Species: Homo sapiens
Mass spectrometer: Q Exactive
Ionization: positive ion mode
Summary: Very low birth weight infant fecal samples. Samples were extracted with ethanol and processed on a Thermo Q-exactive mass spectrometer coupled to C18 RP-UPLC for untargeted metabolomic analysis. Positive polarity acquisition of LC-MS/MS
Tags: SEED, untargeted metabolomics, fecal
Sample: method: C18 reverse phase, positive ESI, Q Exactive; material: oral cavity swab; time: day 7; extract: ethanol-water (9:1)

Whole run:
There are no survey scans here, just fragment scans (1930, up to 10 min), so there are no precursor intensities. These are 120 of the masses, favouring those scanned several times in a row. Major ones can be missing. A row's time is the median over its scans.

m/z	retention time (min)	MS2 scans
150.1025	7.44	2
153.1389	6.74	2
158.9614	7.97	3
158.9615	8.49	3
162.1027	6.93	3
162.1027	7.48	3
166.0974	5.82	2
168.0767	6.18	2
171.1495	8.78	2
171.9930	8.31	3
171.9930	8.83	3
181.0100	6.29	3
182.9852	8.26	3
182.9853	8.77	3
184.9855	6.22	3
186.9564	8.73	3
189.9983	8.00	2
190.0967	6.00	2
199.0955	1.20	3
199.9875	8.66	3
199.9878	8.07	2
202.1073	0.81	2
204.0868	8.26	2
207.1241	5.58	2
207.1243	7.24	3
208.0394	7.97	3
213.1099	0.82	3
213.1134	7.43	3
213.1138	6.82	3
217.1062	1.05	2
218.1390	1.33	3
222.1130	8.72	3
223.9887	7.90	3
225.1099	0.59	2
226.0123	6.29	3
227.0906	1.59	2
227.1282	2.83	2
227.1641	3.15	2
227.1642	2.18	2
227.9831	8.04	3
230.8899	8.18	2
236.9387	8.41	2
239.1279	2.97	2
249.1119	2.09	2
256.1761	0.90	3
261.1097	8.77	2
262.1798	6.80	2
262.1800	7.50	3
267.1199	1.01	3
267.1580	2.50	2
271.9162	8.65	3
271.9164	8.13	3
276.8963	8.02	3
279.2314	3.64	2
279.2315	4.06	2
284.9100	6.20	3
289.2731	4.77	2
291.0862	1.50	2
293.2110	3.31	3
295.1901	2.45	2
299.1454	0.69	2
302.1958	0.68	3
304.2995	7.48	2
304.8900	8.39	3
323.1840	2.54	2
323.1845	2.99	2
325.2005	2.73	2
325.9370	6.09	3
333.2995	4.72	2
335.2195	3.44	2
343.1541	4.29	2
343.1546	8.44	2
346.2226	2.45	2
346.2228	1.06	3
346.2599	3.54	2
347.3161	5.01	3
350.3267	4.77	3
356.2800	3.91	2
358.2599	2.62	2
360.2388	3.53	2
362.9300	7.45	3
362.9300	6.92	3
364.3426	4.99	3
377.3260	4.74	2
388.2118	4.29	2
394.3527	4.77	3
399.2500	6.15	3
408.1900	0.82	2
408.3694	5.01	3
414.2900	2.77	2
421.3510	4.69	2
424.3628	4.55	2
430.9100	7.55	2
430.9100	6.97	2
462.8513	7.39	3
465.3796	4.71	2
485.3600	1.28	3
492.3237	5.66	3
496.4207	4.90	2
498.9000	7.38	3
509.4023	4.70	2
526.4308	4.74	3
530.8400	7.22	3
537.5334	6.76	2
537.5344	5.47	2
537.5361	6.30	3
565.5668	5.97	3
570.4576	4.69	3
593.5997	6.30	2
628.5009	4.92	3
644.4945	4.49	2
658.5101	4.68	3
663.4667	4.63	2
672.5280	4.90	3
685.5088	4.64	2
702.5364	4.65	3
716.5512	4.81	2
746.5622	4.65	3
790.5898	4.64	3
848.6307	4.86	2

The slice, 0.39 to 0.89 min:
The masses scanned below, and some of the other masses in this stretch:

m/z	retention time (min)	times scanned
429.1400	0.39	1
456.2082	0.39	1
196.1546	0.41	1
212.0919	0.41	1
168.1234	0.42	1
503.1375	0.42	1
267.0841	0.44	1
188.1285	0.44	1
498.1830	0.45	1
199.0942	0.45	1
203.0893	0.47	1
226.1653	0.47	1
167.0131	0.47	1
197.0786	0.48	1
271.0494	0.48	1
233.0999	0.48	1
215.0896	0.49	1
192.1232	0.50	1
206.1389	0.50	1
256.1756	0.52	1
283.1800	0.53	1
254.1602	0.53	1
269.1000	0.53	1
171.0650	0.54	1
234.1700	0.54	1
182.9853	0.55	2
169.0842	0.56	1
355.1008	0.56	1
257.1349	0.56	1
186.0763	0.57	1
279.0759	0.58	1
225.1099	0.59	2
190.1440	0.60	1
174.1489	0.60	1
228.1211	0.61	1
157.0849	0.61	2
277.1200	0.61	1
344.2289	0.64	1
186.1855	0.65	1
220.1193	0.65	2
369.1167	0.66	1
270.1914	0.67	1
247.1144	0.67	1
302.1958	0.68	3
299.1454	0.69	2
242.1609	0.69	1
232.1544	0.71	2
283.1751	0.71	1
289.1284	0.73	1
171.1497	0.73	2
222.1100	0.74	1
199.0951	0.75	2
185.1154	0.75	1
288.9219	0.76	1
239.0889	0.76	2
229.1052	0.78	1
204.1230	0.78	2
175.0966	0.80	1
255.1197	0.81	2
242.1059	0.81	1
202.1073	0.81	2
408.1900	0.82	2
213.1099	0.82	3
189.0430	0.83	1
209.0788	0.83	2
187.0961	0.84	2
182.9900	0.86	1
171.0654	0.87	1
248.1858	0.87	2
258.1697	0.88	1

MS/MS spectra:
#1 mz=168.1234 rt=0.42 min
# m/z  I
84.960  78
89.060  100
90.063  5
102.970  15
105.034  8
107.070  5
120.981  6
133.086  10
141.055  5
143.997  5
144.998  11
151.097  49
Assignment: [M+NH4]+ of C6H14O4; best candidate, uncertain: Triethylene glycol, OCCOCCOCCO. (p = 0.69).
Chance of each structure for C6H14O4 [M+NH4]+: 69% Triethylene glycol, OCCOCCOCCO; 31% other
Peaks: 89.060 C4H9O2+; 107.070 C4H11O3+ loss of C2H7NO; 133.086 C6H13O3+ loss of H2O + NH3; 151.097 C6H15O4+ loss of NH3

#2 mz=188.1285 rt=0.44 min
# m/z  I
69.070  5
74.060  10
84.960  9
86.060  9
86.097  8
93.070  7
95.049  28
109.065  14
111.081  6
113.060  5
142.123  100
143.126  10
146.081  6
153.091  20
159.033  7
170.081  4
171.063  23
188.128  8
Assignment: Ion C9H18NO3+, likely [M+H]+ of C9H17NO3; structure open. (p = 0.82). Class: Carboxylic acids and derivatives.
Peaks: 69.070 C5H9+; 74.060 C3H8NO+; 86.060 C4H8NO+; 86.097 C5H12N+; 93.070 C7H9+; 95.049 C6H7O+; 109.065 C7H9O+; 111.081 C7H11O+ loss of C2H7NO2; 113.060 C6H9O2+ loss of C3H9NO; 142.123 C8H16NO+ loss of CH2O2; 146.081 C6H12NO3+ loss of C3H6; 153.091 C9H13O2+ loss of H2O + NH3; 188.128 C9H18NO3+ (precursor)

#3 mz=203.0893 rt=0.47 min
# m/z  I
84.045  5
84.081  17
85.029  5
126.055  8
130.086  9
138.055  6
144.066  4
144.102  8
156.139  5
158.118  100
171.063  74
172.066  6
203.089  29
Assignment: Precursor loses CH4O to 171.063. By mass alone: 84.081 C5H10N+.

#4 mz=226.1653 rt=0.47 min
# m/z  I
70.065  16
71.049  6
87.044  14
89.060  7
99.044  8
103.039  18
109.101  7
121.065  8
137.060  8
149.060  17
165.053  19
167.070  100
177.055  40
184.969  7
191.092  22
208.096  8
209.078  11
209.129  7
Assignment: Tentative composition C9H24NO5+. The call may need more than this one scan. Much of the strong signal is not assigned to this ion.

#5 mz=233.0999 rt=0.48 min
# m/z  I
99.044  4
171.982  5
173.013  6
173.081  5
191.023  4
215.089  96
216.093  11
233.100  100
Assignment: Precursor loses H2O to 215.089. Candidate ion formulas, none certain: C14H17OS+ 0.11.

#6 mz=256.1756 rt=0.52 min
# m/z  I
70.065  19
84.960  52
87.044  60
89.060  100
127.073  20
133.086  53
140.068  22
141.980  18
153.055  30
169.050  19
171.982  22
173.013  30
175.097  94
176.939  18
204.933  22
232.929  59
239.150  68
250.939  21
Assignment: [M+NH4]+ of C10H22O6; best candidate, uncertain: pentaethylene glycol, OCCOCCOCCOCCOCCO. (p = 0.52).
Chance of each structure for C10H22O6 [M+NH4]+: 52% pentaethylene glycol, OCCOCCOCCOCCOCCO; 48% other
Peaks: 87.044 C4H7O2+; 89.060 C4H9O2+; 133.086 C6H13O3+; 175.097 C8H15O4+; 239.150 C10H23O6+ loss of NH3

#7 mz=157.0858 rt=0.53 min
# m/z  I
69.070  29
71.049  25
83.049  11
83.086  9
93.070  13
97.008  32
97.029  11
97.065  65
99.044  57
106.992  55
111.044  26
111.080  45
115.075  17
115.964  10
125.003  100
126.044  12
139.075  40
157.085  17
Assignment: Ion C8H13O3+, likely [M+H]+ of C8H12O3; structure open. This scan alone may not settle the call. (p = 0.80).
Peaks: 69.070 C5H9+ loss of C3H4O3; 71.049 C4H7O+ loss of C4H6O2; 83.049 C5H7O+ loss of C3H6O2; 83.086 C6H11+ loss of C2H2O3; 93.070 C7H9+ loss of CH2O2 + H2O; 97.029 C5H5O2+ loss of C3H8O; 97.065 C6H9O+ loss of C2H4O2; 99.044 C5H7O2+ loss of C3H6O; 111.044 C6H7O2+ loss of C2H6O; 111.080 C7H11O+ loss of CH2O2; 115.075 C6H11O2+ loss of C2H2O; 139.075 C8H11O2+ loss of H2O; 157.085 C8H13O3+ (precursor)

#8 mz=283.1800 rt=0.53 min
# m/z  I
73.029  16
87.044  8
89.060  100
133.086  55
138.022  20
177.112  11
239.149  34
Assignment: By mass alone: 89.060 C4H9O2+, 73.029 C3H5O2+.

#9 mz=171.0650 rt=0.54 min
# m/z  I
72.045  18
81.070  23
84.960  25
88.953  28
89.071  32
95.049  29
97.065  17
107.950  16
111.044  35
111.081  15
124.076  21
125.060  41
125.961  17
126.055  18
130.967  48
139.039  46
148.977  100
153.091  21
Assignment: Ion C8H11O4+, likely [M+H]+ of C8H10O4; structure open. Much of the strong signal is not assigned to this ion.

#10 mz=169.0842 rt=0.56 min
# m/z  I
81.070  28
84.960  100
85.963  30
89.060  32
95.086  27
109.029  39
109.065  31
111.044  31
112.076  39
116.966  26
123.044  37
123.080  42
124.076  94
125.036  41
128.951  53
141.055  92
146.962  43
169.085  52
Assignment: By mass alone: 123.044 C7H7O2+, 95.086 C7H11+, 89.060 C4H9O2+, 81.070 C6H9+.

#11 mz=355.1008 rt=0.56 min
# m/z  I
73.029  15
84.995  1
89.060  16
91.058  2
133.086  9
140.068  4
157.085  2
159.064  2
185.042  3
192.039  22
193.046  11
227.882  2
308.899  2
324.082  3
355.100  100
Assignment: [M+Na]+ of C14H20O9; a weak lead is Leonuriside A, COc1cc(O)cc(OC)c1OC1OC(CO)C(O)C(O)C1O or something close to it. (p = 0.51).
Chance of each structure for C14H20O9 [M+Na]+: 30% Leonuriside A, COc1cc(O)cc(OC)c1OC1OC(CO)C(O)C(O)C1O; 17% Koaburaside, COc1cc(OC2OC(CO)C(O)C(O)C2O)cc(OC)c1O; 53% other
Peaks: 73.029 C3H5O2+; 89.060 C4H9O2+; 133.086 C6H13O3+; 185.042 C6H10NaO5+; 192.039 C8H9NaO4+•; 193.046 C8H10NaO4+; 324.082 C13H17NaO8+•; 355.100 C14H20NaO9+ (precursor)

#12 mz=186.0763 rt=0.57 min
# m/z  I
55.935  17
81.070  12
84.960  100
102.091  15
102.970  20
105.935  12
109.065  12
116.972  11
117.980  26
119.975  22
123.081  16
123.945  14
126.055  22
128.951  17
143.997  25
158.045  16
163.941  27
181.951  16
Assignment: Tentative composition C8H12NO4+. Much of the strong signal is not assigned to this ion.

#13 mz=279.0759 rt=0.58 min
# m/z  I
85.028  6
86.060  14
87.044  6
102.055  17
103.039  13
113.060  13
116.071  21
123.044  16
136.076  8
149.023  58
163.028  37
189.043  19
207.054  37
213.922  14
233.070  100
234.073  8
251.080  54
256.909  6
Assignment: Precursor loses CO to 251.080, CH2O2 to 233.070. By mass alone: 136.076 C8H10NO+, 116.071 C5H10NO2+, 113.060 C6H9O2+, 103.039 C4H7O3+, 102.055 C4H8NO2+, 87.044 C4H7O2+, 86.060 C4H8NO+, 85.028 C4H5O2+. Candidate ion formulas, none certain: C8H15N4O5S+ 0.11.

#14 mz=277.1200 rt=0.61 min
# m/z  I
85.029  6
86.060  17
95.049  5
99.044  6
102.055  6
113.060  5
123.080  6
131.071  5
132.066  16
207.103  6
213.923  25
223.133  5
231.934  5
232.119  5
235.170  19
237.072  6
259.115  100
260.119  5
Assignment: By mass alone: 132.066 C5H10NO3+, 131.071 C6H11O3+, 102.055 C4H8NO2+, 86.060 C4H8NO+, 85.029 C4H5O2+.

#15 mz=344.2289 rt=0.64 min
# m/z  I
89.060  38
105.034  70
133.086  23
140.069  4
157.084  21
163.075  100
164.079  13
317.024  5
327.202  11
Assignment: Likely heptaethylene glycol, OCCOCCOCCOCCOCCOCCOCCO (C14H30O8, [M+NH4]+). (p = 0.87). Class: Organooxygen compounds.
Chance of each structure for C14H30O8 [M+NH4]+: 87% heptaethylene glycol, OCCOCCOCCOCCOCCOCCOCCO; 13% other
Peaks: 89.060 C4H9O2+ (piece *CCOCCO); 105.034 C7H5O+; 133.086 C6H13O3+ (piece *CCOCCOCCO); 163.075 C10H11O2+; 327.202 C14H31O8+ loss of NH3

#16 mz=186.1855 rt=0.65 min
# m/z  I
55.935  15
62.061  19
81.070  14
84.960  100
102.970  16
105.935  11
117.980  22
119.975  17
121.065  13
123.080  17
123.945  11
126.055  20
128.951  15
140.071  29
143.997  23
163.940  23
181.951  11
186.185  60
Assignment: Tentative composition C11H24NO+. This scan alone may not settle the call. Much of the strong signal is not assigned to this ion.

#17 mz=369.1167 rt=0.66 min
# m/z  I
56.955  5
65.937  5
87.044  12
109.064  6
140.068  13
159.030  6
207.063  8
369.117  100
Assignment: Composition C15H22NaO9+; not identified further. This scan alone may not settle the call.

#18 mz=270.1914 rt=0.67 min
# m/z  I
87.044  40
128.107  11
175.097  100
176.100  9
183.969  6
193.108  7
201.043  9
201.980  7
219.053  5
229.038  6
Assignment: Tentative composition C11H28NO6+. (p = 0.51).
Peaks: 87.044 C4H7O2+; 175.097 C8H15O4+; 193.108 C8H17O5+

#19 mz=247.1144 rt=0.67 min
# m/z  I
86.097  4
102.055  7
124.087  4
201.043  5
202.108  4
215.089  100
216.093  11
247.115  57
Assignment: Tentative composition C9H20NaO6+. This scan alone may not settle the call. (p = 0.77).
Peaks: 215.089 C8H16NaO5+ loss of CH4O; 247.115 C9H20NaO6+ (precursor)

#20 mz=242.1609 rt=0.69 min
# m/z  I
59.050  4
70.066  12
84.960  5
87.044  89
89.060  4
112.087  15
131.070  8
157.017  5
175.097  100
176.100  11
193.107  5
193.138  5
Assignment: Ion C9H24NO6+, likely [M+NH4]+ of C9H20O6; structure open. (p = 0.77).
Peaks: 59.050 C3H7O+; 87.044 C4H7O2+; 89.060 C4H9O2+; 131.070 C6H11O3+; 175.097 C8H15O4+; 193.107 C8H17O5+

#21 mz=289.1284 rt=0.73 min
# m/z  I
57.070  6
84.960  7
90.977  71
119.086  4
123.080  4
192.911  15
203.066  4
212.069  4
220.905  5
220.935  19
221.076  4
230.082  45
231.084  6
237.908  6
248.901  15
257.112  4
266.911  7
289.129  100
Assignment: By mass alone: 119.086 C9H11+, 57.070 C4H9+.

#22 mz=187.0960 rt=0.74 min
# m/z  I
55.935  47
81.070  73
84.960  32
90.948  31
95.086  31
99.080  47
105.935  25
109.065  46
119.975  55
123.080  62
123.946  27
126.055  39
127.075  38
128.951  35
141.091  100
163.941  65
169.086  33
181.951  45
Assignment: Composition C9H15O4+; not identified further. This scan alone may not settle the call.

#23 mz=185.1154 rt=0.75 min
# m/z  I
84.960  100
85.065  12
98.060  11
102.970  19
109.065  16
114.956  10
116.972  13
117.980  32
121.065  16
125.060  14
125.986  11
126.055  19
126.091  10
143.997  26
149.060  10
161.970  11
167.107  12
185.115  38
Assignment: Unknown.

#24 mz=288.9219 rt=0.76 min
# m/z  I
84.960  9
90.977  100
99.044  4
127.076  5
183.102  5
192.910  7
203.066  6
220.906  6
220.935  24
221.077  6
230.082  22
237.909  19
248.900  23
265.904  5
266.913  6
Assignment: Likely inorganic or metal-containing ion. (p = 0.80)

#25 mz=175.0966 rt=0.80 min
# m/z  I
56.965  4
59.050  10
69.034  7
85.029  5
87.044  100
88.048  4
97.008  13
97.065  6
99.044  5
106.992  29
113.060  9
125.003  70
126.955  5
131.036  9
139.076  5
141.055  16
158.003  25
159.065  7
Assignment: Ion C8H15O4+, likely [M+H]+ of C8H14O4; structure open. Much of the strong signal is not assigned to this ion.

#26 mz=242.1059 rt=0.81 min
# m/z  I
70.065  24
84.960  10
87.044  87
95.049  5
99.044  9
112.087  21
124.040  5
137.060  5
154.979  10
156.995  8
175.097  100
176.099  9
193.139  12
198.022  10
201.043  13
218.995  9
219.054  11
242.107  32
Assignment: By mass alone: 70.065 C4H8N+. Candidate ion formulas, none certain: C8H20NO5S+ 0.30.

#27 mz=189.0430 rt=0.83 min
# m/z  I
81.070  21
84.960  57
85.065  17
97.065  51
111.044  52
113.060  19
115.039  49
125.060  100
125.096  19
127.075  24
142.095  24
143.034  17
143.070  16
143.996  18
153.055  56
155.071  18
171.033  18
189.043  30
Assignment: Precursor loses H2O to 171.033. By mass alone: 81.070 C6H9+.

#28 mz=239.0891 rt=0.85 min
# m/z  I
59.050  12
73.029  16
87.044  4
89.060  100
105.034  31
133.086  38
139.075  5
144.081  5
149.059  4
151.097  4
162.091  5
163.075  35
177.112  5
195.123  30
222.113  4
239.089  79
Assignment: Tentative composition C10H16NaO5+. This scan alone may not settle the call. (p = 0.80).
Peaks: 59.050 C3H7O+; 73.029 C3H5O2+; 87.044 C4H7O2+; 89.060 C4H9O2+; 105.034 C7H5O+; 133.086 C6H13O3+; 139.075 C8H11O2+; 149.059 C9H9O2+; 151.097 C6H15O4+ loss of C4HNaO; 163.075 C10H11O2+; 239.089 C10H16NaO5+ (precursor)

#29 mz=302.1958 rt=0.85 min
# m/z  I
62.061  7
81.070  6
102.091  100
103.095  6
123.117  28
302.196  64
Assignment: [M+H]+ of C15H27NO5; best candidate, uncertain: CC1(C)CC(OC(=O)CCC(=O)O)CC(C)(C)N1CCO. (p = 0.66).
Chance of each structure for C15H27NO5 [M+H]+: 66% CC1(C)CC(OC(=O)CCC(=O)O)CC(C)(C)N1CCO; 5% CC1(C)CC(O)CC(C)(C)N1CCOC(=O)CCC(=O)O; 4% CCON1C(C)(C)CC(OC(=O)CCC(=O)O)CC1(C)C; 3% CC(O)N1C(C)(C)CC(OC(=O)CCC(=O)O)CC1(C)C; 22% other
Peaks: 62.061 C2H8NO+; 81.070 C6H9+; 102.091 C5H12NO+; 123.117 C9H15+; 302.196 C15H28NO5+ (precursor)

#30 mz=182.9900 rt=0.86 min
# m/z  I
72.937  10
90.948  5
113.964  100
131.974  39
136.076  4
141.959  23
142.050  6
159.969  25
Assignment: Likely inorganic or metal-containing ion. This scan alone may not settle the call. (p = 0.78)

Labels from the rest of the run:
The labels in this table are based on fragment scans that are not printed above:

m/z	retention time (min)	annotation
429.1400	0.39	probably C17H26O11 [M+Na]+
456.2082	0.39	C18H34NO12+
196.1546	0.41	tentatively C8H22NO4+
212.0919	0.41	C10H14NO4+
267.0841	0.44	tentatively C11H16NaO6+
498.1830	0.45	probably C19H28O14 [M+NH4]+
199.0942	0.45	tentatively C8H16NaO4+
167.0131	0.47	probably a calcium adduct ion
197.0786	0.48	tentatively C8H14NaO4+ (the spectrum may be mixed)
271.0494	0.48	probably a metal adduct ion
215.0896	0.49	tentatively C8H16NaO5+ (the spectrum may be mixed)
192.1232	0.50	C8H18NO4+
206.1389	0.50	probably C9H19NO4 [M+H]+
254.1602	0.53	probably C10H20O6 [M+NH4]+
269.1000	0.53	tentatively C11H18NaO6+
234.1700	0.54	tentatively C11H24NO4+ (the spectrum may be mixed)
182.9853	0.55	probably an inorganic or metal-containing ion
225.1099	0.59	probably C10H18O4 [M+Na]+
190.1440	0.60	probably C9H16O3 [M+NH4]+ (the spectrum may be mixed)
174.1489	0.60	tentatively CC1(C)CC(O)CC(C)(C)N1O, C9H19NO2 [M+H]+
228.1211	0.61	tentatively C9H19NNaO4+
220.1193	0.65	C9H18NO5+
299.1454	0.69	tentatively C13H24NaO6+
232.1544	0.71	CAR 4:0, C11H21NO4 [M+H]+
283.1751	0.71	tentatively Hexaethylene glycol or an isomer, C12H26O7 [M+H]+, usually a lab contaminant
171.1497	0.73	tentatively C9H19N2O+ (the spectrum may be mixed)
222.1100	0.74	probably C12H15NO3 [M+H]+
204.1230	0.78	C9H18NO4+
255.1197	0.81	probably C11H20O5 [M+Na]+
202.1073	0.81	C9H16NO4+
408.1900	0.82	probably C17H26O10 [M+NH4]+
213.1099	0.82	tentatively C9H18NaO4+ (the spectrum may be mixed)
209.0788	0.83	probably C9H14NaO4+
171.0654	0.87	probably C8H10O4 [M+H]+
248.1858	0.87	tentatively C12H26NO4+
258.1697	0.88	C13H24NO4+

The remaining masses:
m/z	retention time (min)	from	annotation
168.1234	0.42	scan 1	tentatively Triethylene glycol, C6H14O4 [M+NH4]+, usually a lab contaminant
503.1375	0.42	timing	probably [M+Na]+ of the molecule that gives 498.1830 (C19H28O14)
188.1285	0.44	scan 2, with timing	probably [M+H-H2O]+ of the molecule that gives 206.1389 (C9H19NO4)
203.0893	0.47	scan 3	unknown
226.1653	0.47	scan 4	tentatively C9H24NO5+ (the spectrum may be mixed)
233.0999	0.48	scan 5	unknown
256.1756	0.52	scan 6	tentatively pentaethylene glycol, C10H22O6 [M+NH4]+, usually a lab contaminant
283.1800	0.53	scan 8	unknown
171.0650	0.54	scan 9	probably C8H10O4 [M+H]+ (the spectrum may be mixed)
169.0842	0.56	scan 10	unknown
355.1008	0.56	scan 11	tentatively Leonuriside A or an isomer, C14H20O9 [M+Na]+
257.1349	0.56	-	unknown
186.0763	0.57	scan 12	tentatively C8H12NO4+ (the spectrum may be mixed)
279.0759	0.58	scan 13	unknown
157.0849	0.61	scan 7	probably C8H12O3 [M+H]+
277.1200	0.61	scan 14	unknown
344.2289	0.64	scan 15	likely heptaethylene glycol, C14H30O8 [M+NH4]+, usually a lab contaminant
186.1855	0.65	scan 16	tentatively C11H24NO+ (the spectrum may be mixed)
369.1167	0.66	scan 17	probably C15H22NaO9+
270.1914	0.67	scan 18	tentatively C11H28NO6+
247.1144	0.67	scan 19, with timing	probably [M+Na]+ of the molecule that gives 242.1609 (C9H20O6)
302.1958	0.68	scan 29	tentatively CC1(C)CC(OC(=O)CCC(=O)O)CC(C)(C)N1CCO, C15H27NO5 [M+H]+, usually a lab contaminant
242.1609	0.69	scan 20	probably C9H20O6 [M+NH4]+
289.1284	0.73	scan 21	unknown
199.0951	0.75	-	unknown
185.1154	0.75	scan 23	unknown
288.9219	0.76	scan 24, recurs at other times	probably an inorganic or metal-containing ion (perhaps background, or a peak's tail)
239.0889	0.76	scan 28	tentatively C10H16NaO5+
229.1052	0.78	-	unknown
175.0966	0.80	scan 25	probably C8H14O4 [M+H]+ (the spectrum may be mixed)
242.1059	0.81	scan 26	unknown
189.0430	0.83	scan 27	unknown
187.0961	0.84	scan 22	probably C9H15O4+
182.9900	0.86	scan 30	probably an inorganic or metal-containing ion

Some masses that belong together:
- At 0.45 min, 2 masses probably come from one molecule, C19H28O14: 498.1830 [M+NH4]+ and 503.1375 [M+Na]+.
- At 0.50 min, 2 masses probably come from one molecule, C9H19NO4: 206.1389 [M+H]+ and 188.1285 [M+H-H2O]+.
- At 0.69 min, 2 masses probably come from one molecule, C9H20O6: 242.1609 [M+NH4]+ and 247.1144 [M+Na]+.